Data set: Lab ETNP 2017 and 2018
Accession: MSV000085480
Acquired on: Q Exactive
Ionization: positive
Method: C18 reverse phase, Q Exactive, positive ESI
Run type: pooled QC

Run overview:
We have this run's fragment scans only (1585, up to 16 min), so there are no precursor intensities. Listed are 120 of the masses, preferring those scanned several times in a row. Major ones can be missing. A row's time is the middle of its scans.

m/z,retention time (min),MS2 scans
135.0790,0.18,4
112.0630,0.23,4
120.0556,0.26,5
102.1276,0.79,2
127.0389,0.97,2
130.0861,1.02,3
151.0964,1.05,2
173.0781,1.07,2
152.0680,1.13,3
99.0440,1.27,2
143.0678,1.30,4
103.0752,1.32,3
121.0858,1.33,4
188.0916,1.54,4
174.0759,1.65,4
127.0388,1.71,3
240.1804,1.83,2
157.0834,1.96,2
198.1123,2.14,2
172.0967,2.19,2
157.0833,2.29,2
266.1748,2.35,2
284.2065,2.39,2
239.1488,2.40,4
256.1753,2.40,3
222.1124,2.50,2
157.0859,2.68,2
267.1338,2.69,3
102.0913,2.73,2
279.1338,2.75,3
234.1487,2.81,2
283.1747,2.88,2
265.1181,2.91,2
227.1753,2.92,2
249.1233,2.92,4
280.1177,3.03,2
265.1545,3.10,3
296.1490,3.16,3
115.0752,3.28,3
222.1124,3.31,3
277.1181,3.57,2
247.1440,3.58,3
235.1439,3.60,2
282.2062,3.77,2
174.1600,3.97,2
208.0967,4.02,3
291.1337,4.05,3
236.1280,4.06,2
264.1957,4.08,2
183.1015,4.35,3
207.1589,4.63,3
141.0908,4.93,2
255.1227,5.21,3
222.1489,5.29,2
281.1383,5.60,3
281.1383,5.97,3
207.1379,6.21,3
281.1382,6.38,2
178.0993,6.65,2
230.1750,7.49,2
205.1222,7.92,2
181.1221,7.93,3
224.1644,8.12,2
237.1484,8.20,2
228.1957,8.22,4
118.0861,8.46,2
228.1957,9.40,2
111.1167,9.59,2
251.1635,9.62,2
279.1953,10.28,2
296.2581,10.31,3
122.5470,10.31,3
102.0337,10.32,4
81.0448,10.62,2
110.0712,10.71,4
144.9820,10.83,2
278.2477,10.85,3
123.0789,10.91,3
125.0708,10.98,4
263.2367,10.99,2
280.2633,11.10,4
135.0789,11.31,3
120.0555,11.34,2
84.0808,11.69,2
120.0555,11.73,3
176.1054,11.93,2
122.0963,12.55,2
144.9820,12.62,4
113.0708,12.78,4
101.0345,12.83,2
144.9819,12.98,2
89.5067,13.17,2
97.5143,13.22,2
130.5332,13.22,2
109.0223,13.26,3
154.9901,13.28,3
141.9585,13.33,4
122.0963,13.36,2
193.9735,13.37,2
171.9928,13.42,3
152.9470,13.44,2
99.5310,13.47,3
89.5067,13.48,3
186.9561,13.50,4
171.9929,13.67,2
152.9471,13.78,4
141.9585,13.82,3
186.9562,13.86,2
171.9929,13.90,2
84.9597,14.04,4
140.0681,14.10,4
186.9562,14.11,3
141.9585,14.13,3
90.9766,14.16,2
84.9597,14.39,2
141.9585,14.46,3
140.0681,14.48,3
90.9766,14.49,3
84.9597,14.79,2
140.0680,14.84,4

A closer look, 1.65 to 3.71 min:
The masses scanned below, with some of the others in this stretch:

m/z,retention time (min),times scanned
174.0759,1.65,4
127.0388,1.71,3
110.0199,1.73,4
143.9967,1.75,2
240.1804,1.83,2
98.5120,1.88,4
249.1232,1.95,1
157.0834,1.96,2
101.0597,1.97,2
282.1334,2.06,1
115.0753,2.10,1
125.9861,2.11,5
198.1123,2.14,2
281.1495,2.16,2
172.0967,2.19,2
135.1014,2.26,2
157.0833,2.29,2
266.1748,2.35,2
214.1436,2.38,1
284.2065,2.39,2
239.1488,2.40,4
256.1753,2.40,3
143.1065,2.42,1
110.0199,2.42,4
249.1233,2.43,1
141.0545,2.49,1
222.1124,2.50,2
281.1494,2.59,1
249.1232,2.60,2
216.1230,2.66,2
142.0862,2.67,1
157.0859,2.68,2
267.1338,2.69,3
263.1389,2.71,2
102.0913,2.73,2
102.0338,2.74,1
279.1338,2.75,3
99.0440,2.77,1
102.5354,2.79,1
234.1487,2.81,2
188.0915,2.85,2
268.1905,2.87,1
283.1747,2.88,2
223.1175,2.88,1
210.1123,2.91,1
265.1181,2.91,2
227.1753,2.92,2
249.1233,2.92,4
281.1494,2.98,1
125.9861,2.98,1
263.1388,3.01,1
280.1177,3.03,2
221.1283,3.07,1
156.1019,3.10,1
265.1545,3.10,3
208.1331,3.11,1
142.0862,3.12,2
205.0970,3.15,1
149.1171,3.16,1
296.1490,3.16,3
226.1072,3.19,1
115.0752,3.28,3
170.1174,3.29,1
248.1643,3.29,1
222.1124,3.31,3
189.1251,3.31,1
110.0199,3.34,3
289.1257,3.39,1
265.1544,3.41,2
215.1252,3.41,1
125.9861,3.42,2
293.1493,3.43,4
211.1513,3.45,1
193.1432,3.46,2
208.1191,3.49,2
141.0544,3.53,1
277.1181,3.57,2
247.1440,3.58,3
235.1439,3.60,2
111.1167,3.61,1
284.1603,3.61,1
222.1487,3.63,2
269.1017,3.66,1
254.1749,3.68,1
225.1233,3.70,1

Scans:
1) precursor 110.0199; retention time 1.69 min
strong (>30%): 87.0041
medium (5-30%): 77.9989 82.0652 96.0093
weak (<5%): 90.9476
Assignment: Reads as inorganic or metal-containing ion. A better scan would help confirm this. (p = 0.90)

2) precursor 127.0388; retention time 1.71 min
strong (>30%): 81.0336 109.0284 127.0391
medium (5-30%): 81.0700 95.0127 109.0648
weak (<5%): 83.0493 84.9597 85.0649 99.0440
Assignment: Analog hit: Terrein | CCCC1CC(=O)C(=O)C1=O | [M+H]+ | delta -28.0313 | -C2H4. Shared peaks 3, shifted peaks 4. Likely C6H6O3, observed as [M+H]+. The scaffold is a hypothesis.
Assigned peaks: 81.0336 = C5H5O+ loss of CH2O2 | 99.0440 = C5H7O2+ loss of CO | 109.0284 = C6H5O2+ loss of H2O | 127.0391 = C6H7O3+ (precursor)

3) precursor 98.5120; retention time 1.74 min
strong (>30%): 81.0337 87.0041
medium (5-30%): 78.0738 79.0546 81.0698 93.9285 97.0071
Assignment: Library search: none. Formula: undetermined.

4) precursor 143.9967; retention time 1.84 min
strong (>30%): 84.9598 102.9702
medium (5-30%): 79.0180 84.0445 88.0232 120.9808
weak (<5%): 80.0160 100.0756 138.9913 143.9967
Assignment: Reads as calcium adduct ion (CaC3H6NO3+). (p = 0.58)

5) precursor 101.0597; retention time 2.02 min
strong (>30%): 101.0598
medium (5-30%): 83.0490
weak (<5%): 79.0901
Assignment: Likely formula C5H8O2 ([M+H]+, ion C5H9O2+). A better scan would help confirm this. (p = 0.82).
Structure candidates for C5H8O2 [M+H]+, most likely first: Glutaraldehyde, O=CCCCC=O (0.10) | 4-pentenoic acid, C=CCCC(=O)O (0.03) | other (0.87)
Assigned peaks: 83.0490 = C5H7O+ loss of H2O | 101.0598 = C5H9O2+ (precursor)

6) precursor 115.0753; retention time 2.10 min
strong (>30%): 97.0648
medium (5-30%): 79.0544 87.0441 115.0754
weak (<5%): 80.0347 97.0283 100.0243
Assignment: Likely formula C6H10O2 ([M+H]+, ion C6H11O2+). (p = 0.95).
Structure candidates for C6H10O2 [M+H]+, most likely first: 3-hexenoic acid, CCC=CCC(=O)O (0.19) | 5-Hexanolide, CC1CCCC(=O)O1 (0.06) | Hexane-2,5-dione, CC(=O)CCC(C)=O (0.06) | 4-Methyl-2-pentenoic acid, CC(C)C=CC(=O)O (0.05) | Cyclopentanecarboxylic acid, O=C(O)C1CCCC1 (0.04) | other (0.60)
Assigned peaks: 79.0544 = C6H7+ loss of 2 H2O | 87.0441 = C4H7O2+ loss of C2H4 | 97.0648 = C6H9O+ loss of H2O | 115.0754 = C6H11O2+ (precursor)

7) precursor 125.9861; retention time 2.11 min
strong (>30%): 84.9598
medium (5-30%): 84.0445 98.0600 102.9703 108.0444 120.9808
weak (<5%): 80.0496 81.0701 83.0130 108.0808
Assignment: Reads as calcium adduct ion (CaC3H4NO2+). (p = 0.65)

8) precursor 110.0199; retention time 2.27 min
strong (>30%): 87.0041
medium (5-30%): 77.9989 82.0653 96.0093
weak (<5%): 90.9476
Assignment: Reads as inorganic or metal-containing ion. A better scan would help confirm this. (p = 0.90)

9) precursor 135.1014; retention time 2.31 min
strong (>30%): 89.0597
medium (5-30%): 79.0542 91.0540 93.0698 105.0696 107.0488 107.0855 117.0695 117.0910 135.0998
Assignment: [M+H]+ of C6H14O3; best candidate, uncertain: 2-(2-Ethoxyethoxy)ethanol, CCOCCOCCO. (p = 0.68). Class: Organooxygen compounds.
Structure candidates for C6H14O3 [M+H]+, most likely first: 2-(2-Ethoxyethoxy)ethanol, CCOCCOCCO (0.68) | other (0.32)
Assigned peaks: 89.0597 = C4H9O2+ loss of C2H6O | 117.0910 = C6H13O2+ loss of H2O

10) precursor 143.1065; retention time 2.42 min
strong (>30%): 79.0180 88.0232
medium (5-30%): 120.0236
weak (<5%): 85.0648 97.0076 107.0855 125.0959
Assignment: The ion is C8H15O2+. A better scan would help confirm this. Some main peaks are unassigned, so the spectrum may be mixed.

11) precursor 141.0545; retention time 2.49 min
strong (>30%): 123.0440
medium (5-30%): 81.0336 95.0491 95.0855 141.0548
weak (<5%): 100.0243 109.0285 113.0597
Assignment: Likely formula C7H8O3 ([M+H]+, ion C7H9O3+). (p = 0.91).
Structure candidates for C7H8O3 [M+H]+, most likely first: 2-(2-oxopropyl)-2H-furan-5-one, CC(=O)CC1C=CC(=O)O1 (0.07) | 4-(2-oxopropyl)-2H-furan-5-one, CC(=O)CC1=CCOC1=O (0.05) | 1-acetyl-3-oxabicyclo[3.1.0]hexan-2-one, CC(=O)C12CC1COC2=O (0.04) | 5-acetyl-5-methylfuran-2-one, CC(=O)C1(C)C=CC(=O)O1 (0.03) | 4-acetyl-2,3-dihydropyran-6-one, CC(=O)C1=CC(=O)OCC1 (0.03) | other (0.78)
Assigned peaks: 81.0336 = C5H5O+ loss of C2H4O2 | 95.0491 = C6H7O+ loss of CH2O2 | 109.0285 = C6H5O2+ loss of CH4O | 123.0440 = C7H7O2+ loss of H2O | 141.0548 = C7H9O3+ (precursor)

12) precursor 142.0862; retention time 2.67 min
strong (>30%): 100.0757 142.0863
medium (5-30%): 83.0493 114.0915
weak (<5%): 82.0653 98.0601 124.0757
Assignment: The ion is C7H12NO2+. (p = 1.00).
Assigned peaks: 82.0653 = C5H8N+ loss of C2H4O2 | 83.0493 = C5H7O+ loss of C2H5NO | 100.0757 = C5H10NO+ loss of C2H2O | 114.0915 = C6H12NO+ loss of CO | 142.0863 = C7H12NO2+ (precursor)

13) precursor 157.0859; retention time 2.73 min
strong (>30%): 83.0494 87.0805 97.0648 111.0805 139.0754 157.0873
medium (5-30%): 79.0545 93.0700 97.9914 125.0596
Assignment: The ion is C8H13O3+. (p = 1.00).
Assigned peaks: 79.0545 = C6H7+ loss of C2H6O3 | 83.0494 = C5H7O+ loss of C3H6O2 | 87.0805 = C5H11O+ loss of C3H2O2 | 93.0700 = C7H9+ loss of CH2O2 + H2O | 97.0648 = C6H9O+ loss of C2H4O2 | 111.0805 = C7H11O+ loss of CH2O2 | 125.0596 = C7H9O2+ loss of CH4O | 139.0754 = C8H11O2+ loss of H2O | 157.0873 = C8H13O3+ (precursor)

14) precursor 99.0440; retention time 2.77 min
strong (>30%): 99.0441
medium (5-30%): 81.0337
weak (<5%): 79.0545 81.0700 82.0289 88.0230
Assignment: Likely formula C5H6O2 ([M+H]+, ion C5H7O2+).

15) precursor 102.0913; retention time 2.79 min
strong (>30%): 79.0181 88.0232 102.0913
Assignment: Best ion formula, uncertain: C5H12NO+. Some main peaks are unassigned, so the spectrum may be mixed.

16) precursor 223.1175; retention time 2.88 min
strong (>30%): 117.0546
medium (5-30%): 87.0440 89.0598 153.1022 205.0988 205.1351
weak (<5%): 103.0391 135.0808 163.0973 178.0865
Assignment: Likely formula C9H18O6 ([M+H]+, ion C9H19O6+). (p = 0.96).
Assigned peaks: 87.0440 = C4H7O2+ | 89.0598 = C4H9O2+ | 103.0391 = C4H7O3+ | 117.0546 = C5H9O3+ | 163.0973 = C7H15O4+ loss of C2H4O2

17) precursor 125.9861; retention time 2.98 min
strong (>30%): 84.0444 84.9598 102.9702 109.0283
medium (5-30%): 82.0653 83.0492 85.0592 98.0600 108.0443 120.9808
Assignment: Reads as calcium adduct ion (CaC3H4NO2+). (p = 0.65)

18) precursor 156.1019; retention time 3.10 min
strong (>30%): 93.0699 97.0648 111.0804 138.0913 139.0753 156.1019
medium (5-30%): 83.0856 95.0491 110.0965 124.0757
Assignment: The ion is C8H14NO2+. (p = 0.99).
Assigned peaks: 83.0856 = C6H11+ loss of C2H3NO2 | 93.0699 = C7H9+ loss of CH5NO2 | 95.0491 = C6H7O+ loss of C2H7NO | 97.0648 = C6H9O+ loss of C2H5NO | 110.0965 = C7H12N+ loss of CH2O2 | 111.0804 = C7H11O+ loss of CH3NO | 124.0757 = C7H10NO+ loss of CH4O | 138.0913 = C8H12NO+ loss of H2O | 139.0753 = C8H11O2+ loss of NH3 | 156.1019 = C8H14NO2+ (precursor)

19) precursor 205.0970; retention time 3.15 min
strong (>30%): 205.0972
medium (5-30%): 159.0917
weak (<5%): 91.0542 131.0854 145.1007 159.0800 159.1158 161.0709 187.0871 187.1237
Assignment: The ion is C11H13N2O2+. (p = 1.00).
Assigned peaks: 91.0542 = C7H7+ | 131.0854 = C10H11+ loss of CH2N2O2 | 159.0917 = C10H11N2+ loss of CH2O2 | 161.0709 = C9H9N2O+ loss of C2H4O | 187.0871 = C11H11N2O+ loss of H2O | 205.0972 = C11H13N2O2+ (precursor)

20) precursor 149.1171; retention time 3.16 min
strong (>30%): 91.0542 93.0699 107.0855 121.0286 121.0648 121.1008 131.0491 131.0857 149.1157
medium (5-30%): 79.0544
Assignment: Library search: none. Formula: undetermined.

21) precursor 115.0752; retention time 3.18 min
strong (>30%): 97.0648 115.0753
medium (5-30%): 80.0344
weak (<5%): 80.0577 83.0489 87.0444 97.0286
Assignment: Likely formula C6H10O2 ([M+H]+, ion C6H11O2+). (p = 0.94).
Structure candidates for C6H10O2 [M+H]+, most likely first: 3-hexenoic acid, CCC=CCC(=O)O (0.19) | 5-Hexanolide, CC1CCCC(=O)O1 (0.06) | Hexane-2,5-dione, CC(=O)CCC(C)=O (0.06) | 4-Methyl-2-pentenoic acid, CC(C)C=CC(=O)O (0.05) | Cyclopentanecarboxylic acid, O=C(O)C1CCCC1 (0.04) | other (0.60)
Assigned peaks: 97.0648 = C6H9O+ loss of H2O | 115.0753 = C6H11O2+ (precursor)

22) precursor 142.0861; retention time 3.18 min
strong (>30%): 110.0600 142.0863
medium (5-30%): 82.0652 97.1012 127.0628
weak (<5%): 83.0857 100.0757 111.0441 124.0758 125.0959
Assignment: The ion is C7H12NO2+. (p = 1.00).
Assigned peaks: 82.0652 = C5H8N+ loss of C2H4O2 | 83.0857 = C6H11+ loss of CHNO2 | 100.0757 = C5H10NO+ loss of C2H2O | 110.0600 = C6H8NO+ loss of CH4O | 142.0863 = C7H12NO2+ (precursor)

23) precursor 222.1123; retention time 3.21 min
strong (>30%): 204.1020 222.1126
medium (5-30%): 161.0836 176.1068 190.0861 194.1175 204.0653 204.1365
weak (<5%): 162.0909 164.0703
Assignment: Likely formula C12H15NO3 ([M+H]+, ion C12H16NO3+). (p = 0.90).
Assigned peaks: 162.0909 = C10H12NO+ loss of C2H4O2 | 176.1068 = C11H14NO+ loss of CH2O2 | 190.0861 = C11H12NO2+ loss of CH4O | 194.1175 = C11H16NO2+ loss of CO | 204.1020 = C12H14NO2+ loss of H2O | 222.1126 = C12H16NO3+ (precursor)

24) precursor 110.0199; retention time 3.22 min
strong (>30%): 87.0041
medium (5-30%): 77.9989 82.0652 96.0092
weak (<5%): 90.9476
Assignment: Reads as inorganic or metal-containing ion. A better scan would help confirm this. (p = 0.90)

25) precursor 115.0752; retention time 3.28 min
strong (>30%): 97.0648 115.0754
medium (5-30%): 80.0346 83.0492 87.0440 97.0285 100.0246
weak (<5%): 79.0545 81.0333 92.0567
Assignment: Likely formula C6H10O2 ([M+H]+, ion C6H11O2+). (p = 0.92).
Structure candidates for C6H10O2 [M+H]+, most likely first: 3-hexenoic acid, CCC=CCC(=O)O (0.19) | 5-Hexanolide, CC1CCCC(=O)O1 (0.06) | Hexane-2,5-dione, CC(=O)CCC(C)=O (0.06) | 4-Methyl-2-pentenoic acid, CC(C)C=CC(=O)O (0.05) | Cyclopentanecarboxylic acid, O=C(O)C1CCCC1 (0.04) | other (0.60)
Assigned peaks: 81.0333 = C5H5O+ | 83.0492 = C5H7O+ loss of CH4O | 87.0440 = C4H7O2+ loss of C2H4 | 97.0648 = C6H9O+ loss of H2O | 115.0754 = C6H11O2+ (precursor)

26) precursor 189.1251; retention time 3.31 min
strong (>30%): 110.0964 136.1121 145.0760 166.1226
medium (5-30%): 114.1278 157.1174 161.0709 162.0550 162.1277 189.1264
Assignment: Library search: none. Formula: undetermined. Low-mass fragments fit 145.0760 C9H9N2+, 136.1121 C9H14N+, 114.1278 C7H16N+, 110.0964 C7H12N+.

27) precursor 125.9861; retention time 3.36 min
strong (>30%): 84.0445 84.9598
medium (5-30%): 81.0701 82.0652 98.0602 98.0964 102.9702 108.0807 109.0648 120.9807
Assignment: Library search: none. Formula: undetermined.

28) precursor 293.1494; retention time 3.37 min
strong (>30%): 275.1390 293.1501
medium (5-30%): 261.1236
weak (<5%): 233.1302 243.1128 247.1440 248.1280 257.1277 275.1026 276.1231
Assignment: The ion is C15H21N2O4+. (p = 1.00).
Assigned peaks: 243.1128 = C14H15N2O2+ | 247.1440 = C14H19N2O2+ loss of CH2O2 | 248.1280 = C14H18NO3+ loss of CH3NO | 257.1277 = C15H17N2O2+ loss of 2 H2O | 261.1236 = C14H17N2O3+ loss of CH4O | 275.1390 = C15H19N2O3+ loss of H2O | 276.1231 = C15H18NO4+ loss of NH3 | 293.1501 = C15H21N2O4+ (precursor)

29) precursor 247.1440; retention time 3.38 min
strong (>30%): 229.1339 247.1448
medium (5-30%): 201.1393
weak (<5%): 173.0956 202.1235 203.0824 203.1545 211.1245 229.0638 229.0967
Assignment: The ion is C14H19N2O2+. (p = 0.99).
Assigned peaks: 173.0956 = C12H13O+ loss of C2H6N2O | 201.1393 = C13H17N2+ loss of CH2O2 | 202.1235 = C13H16NO+ loss of CH3NO | 203.0824 = C11H11N2O2+ loss of C3H8 | 203.1545 = C13H19N2+ loss of CO2 | 229.1339 = C14H17N2O+ loss of H2O | 247.1448 = C14H19N2O2+ (precursor)

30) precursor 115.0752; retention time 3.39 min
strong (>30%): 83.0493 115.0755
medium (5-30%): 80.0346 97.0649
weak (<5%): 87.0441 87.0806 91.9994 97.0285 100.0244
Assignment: Likely formula C6H10O2 ([M+H]+, ion C6H11O2+). (p = 1.00).
Assigned peaks: 83.0493 = C5H7O+ loss of CH4O | 87.0441 = C4H7O2+ loss of C2H4 | 97.0649 = C6H9O+ loss of H2O | 115.0755 = C6H11O2+ (precursor)

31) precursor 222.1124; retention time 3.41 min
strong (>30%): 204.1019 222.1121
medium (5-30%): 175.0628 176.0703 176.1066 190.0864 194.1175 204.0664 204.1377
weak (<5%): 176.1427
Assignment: Likely formula C12H15NO3 ([M+H]+, ion C12H16NO3+). (p = 0.93).
Assigned peaks: 175.0628 = C10H9NO2+• | 176.0703 = C10H10NO2+ loss of C2H6O | 176.1066 = C11H14NO+ loss of CH2O2 | 190.0864 = C11H12NO2+ loss of CH4O | 194.1175 = C11H16NO2+ loss of CO | 204.1019 = C12H14NO2+ loss of H2O | 222.1121 = C12H16NO3+ (precursor)

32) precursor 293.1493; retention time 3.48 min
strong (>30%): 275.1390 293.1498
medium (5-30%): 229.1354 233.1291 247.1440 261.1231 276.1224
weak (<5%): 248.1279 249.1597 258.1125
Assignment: The ion is C15H21N2O4+. (p = 1.00).
Assigned peaks: 233.1291 = C13H17N2O2+ loss of C2H4O2 | 247.1440 = C14H19N2O2+ loss of CH2O2 | 248.1279 = C14H18NO3+ loss of CH3NO | 249.1597 = C14H21N2O2+ loss of CO2 | 258.1125 = C15H16NO3+ loss of H2O + NH3 | 261.1231 = C14H17N2O3+ loss of CH4O | 275.1390 = C15H19N2O3+ loss of H2O | 276.1224 = C15H18NO4+ loss of NH3 | 293.1498 = C15H21N2O4+ (precursor)

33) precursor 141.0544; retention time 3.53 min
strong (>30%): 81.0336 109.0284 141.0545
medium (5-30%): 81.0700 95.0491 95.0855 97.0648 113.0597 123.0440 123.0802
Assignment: The ion is C7H9O3+. (p = 1.00).
Assigned peaks: 81.0336 = C5H5O+ loss of C2H4O2 | 95.0491 = C6H7O+ loss of CH2O2 | 97.0648 = C6H9O+ loss of CO2 | 109.0284 = C6H5O2+ loss of CH4O | 113.0597 = C6H9O2+ loss of CO | 123.0440 = C7H7O2+ loss of H2O | 141.0545 = C7H9O3+ (precursor)

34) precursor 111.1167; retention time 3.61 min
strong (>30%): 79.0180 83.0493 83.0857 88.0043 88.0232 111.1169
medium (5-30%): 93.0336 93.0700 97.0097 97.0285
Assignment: The ion is C8H15+.

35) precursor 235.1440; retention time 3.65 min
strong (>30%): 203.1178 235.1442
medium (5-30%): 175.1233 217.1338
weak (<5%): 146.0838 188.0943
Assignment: Likely formula C13H18N2O2 ([M+H]+, ion C13H19N2O2+). (p = 0.74).
Assigned peaks: 175.1233 = C11H15N2+ loss of C2H4O2 | 203.1178 = C12H15N2O+ loss of CH4O | 217.1338 = C13H17N2O+ loss of H2O | 235.1442 = C13H19N2O2+ (precursor)

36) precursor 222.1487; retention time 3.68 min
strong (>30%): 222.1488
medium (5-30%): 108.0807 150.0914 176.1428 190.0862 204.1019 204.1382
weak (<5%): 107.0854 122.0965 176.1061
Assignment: The ion is C13H20NO2+. (p = 1.00).
Assigned peaks: 107.0854 = C8H11+ | 108.0807 = C7H10N+ | 122.0965 = C8H12N+ | 150.0914 = C9H12NO+ loss of C4H8O | 176.1061 = C11H14NO+ loss of C2H6O | 176.1428 = C12H18N+ loss of CH2O2 | 204.1382 = C13H18NO+ loss of H2O | 222.1488 = C13H20NO2+ (precursor)

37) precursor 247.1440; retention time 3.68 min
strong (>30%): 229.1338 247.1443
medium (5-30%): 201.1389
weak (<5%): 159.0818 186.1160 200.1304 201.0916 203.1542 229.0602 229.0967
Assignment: The ion is C14H19N2O2+. (p = 1.00).
Assigned peaks: 201.1389 = C13H17N2+ loss of CH2O2 | 229.1338 = C14H17N2O+ loss of H2O | 247.1443 = C14H19N2O2+ (precursor)

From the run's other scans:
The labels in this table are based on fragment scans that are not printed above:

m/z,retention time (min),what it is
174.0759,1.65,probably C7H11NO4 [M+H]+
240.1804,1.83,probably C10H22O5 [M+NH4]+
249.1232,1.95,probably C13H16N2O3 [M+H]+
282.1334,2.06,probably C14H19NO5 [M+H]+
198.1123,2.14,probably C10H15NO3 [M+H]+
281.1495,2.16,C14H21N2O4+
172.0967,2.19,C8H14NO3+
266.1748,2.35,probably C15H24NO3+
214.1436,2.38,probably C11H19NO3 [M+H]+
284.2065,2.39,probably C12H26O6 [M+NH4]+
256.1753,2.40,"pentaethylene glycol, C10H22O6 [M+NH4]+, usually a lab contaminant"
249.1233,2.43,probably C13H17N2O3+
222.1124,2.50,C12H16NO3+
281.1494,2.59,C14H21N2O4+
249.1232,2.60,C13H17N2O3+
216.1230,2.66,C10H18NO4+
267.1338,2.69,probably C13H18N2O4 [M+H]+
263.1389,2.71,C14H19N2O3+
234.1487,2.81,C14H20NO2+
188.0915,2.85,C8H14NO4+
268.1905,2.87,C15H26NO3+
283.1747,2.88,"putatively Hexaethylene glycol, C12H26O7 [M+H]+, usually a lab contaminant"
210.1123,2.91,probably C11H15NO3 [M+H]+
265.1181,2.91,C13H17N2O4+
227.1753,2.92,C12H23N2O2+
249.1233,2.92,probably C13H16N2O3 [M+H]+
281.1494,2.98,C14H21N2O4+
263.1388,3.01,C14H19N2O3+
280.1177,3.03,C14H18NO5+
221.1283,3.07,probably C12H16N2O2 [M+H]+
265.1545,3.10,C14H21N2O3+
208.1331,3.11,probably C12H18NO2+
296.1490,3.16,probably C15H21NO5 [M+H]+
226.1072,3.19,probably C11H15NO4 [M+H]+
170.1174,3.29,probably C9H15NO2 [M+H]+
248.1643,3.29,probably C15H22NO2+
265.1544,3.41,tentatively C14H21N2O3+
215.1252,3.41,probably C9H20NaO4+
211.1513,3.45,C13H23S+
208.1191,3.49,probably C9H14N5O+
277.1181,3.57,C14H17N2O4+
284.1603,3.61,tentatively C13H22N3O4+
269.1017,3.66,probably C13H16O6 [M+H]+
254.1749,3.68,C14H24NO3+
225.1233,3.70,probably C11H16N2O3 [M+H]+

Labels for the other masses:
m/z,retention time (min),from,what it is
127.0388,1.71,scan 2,probably C6H6O3 [M+H]+
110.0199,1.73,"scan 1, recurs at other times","probably an inorganic or metal-containing ion (perhaps background, or a peak's tail)"
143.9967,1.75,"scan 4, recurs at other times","probably a calcium adduct ion (perhaps background, or a peak's tail)"
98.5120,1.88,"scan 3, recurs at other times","unknown (perhaps background, or a peak's tail)"
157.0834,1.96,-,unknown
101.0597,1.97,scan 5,probably C5H8O2 [M+H]+
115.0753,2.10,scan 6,probably C6H10O2 [M+H]+
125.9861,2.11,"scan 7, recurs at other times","probably a calcium adduct ion (perhaps background, or a peak's tail)"
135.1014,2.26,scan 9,"tentatively 2-(2-Ethoxyethoxy)ethanol, C6H14O3 [M+H]+, usually a lab contaminant"
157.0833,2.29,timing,"probably [M+Na]+ of the molecule that gives 135.1014 (tentatively 2-(2-Ethoxyethoxy)ethanol), usually a lab contaminant"
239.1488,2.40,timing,"probably [M+H]+ of the molecule that gives 256.1753 (pentaethylene glycol), usually a lab contaminant"
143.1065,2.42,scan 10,probably C8H15O2+ (the spectrum may be mixed)
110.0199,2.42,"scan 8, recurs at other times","probably an inorganic or metal-containing ion (perhaps background, or a peak's tail)"
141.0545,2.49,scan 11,probably C7H8O3 [M+H]+
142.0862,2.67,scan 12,C7H12NO2+
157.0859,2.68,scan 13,C8H13O3+
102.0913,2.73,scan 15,tentatively C5H12NO+ (the spectrum may be mixed)
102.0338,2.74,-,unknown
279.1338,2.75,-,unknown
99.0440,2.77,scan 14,probably C5H6O2 [M+H]+
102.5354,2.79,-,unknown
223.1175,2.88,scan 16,probably C9H18O6 [M+H]+
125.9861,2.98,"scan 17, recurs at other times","probably a calcium adduct ion (perhaps background, or a peak's tail)"
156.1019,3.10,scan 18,C8H14NO2+
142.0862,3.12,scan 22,C7H12NO2+
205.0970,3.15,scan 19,C11H13N2O2+
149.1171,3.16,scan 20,unknown
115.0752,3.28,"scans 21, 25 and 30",probably C6H10O2 [M+H]+
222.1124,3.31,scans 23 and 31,probably C12H15NO3 [M+H]+
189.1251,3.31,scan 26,unknown
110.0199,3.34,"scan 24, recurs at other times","probably an inorganic or metal-containing ion (perhaps background, or a peak's tail)"
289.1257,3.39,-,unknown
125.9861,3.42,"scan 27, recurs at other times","unknown (perhaps background, or a peak's tail)"
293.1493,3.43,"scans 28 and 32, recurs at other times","C15H21N2O4+ (perhaps background, or a peak's tail)"
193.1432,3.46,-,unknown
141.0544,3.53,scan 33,C7H9O3+
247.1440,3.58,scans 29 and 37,C14H19N2O2+
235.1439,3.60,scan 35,probably C13H18N2O2 [M+H]+
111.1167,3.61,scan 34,probably C8H15+
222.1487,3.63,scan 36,C13H20NO2+

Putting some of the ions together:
- At 2.26 min, 2 masses probably come from one molecule, tentatively 2-(2-Ethoxyethoxy)ethanol (C6H14O3), usually a lab contaminant: 135.1014 [M+H]+ and 157.0833 [M+Na]+.
- At 2.40 min, 2 masses probably come from one molecule, pentaethylene glycol (C10H22O6), usually a lab contaminant: 256.1753 [M+NH4]+ and 239.1488 [M+H]+.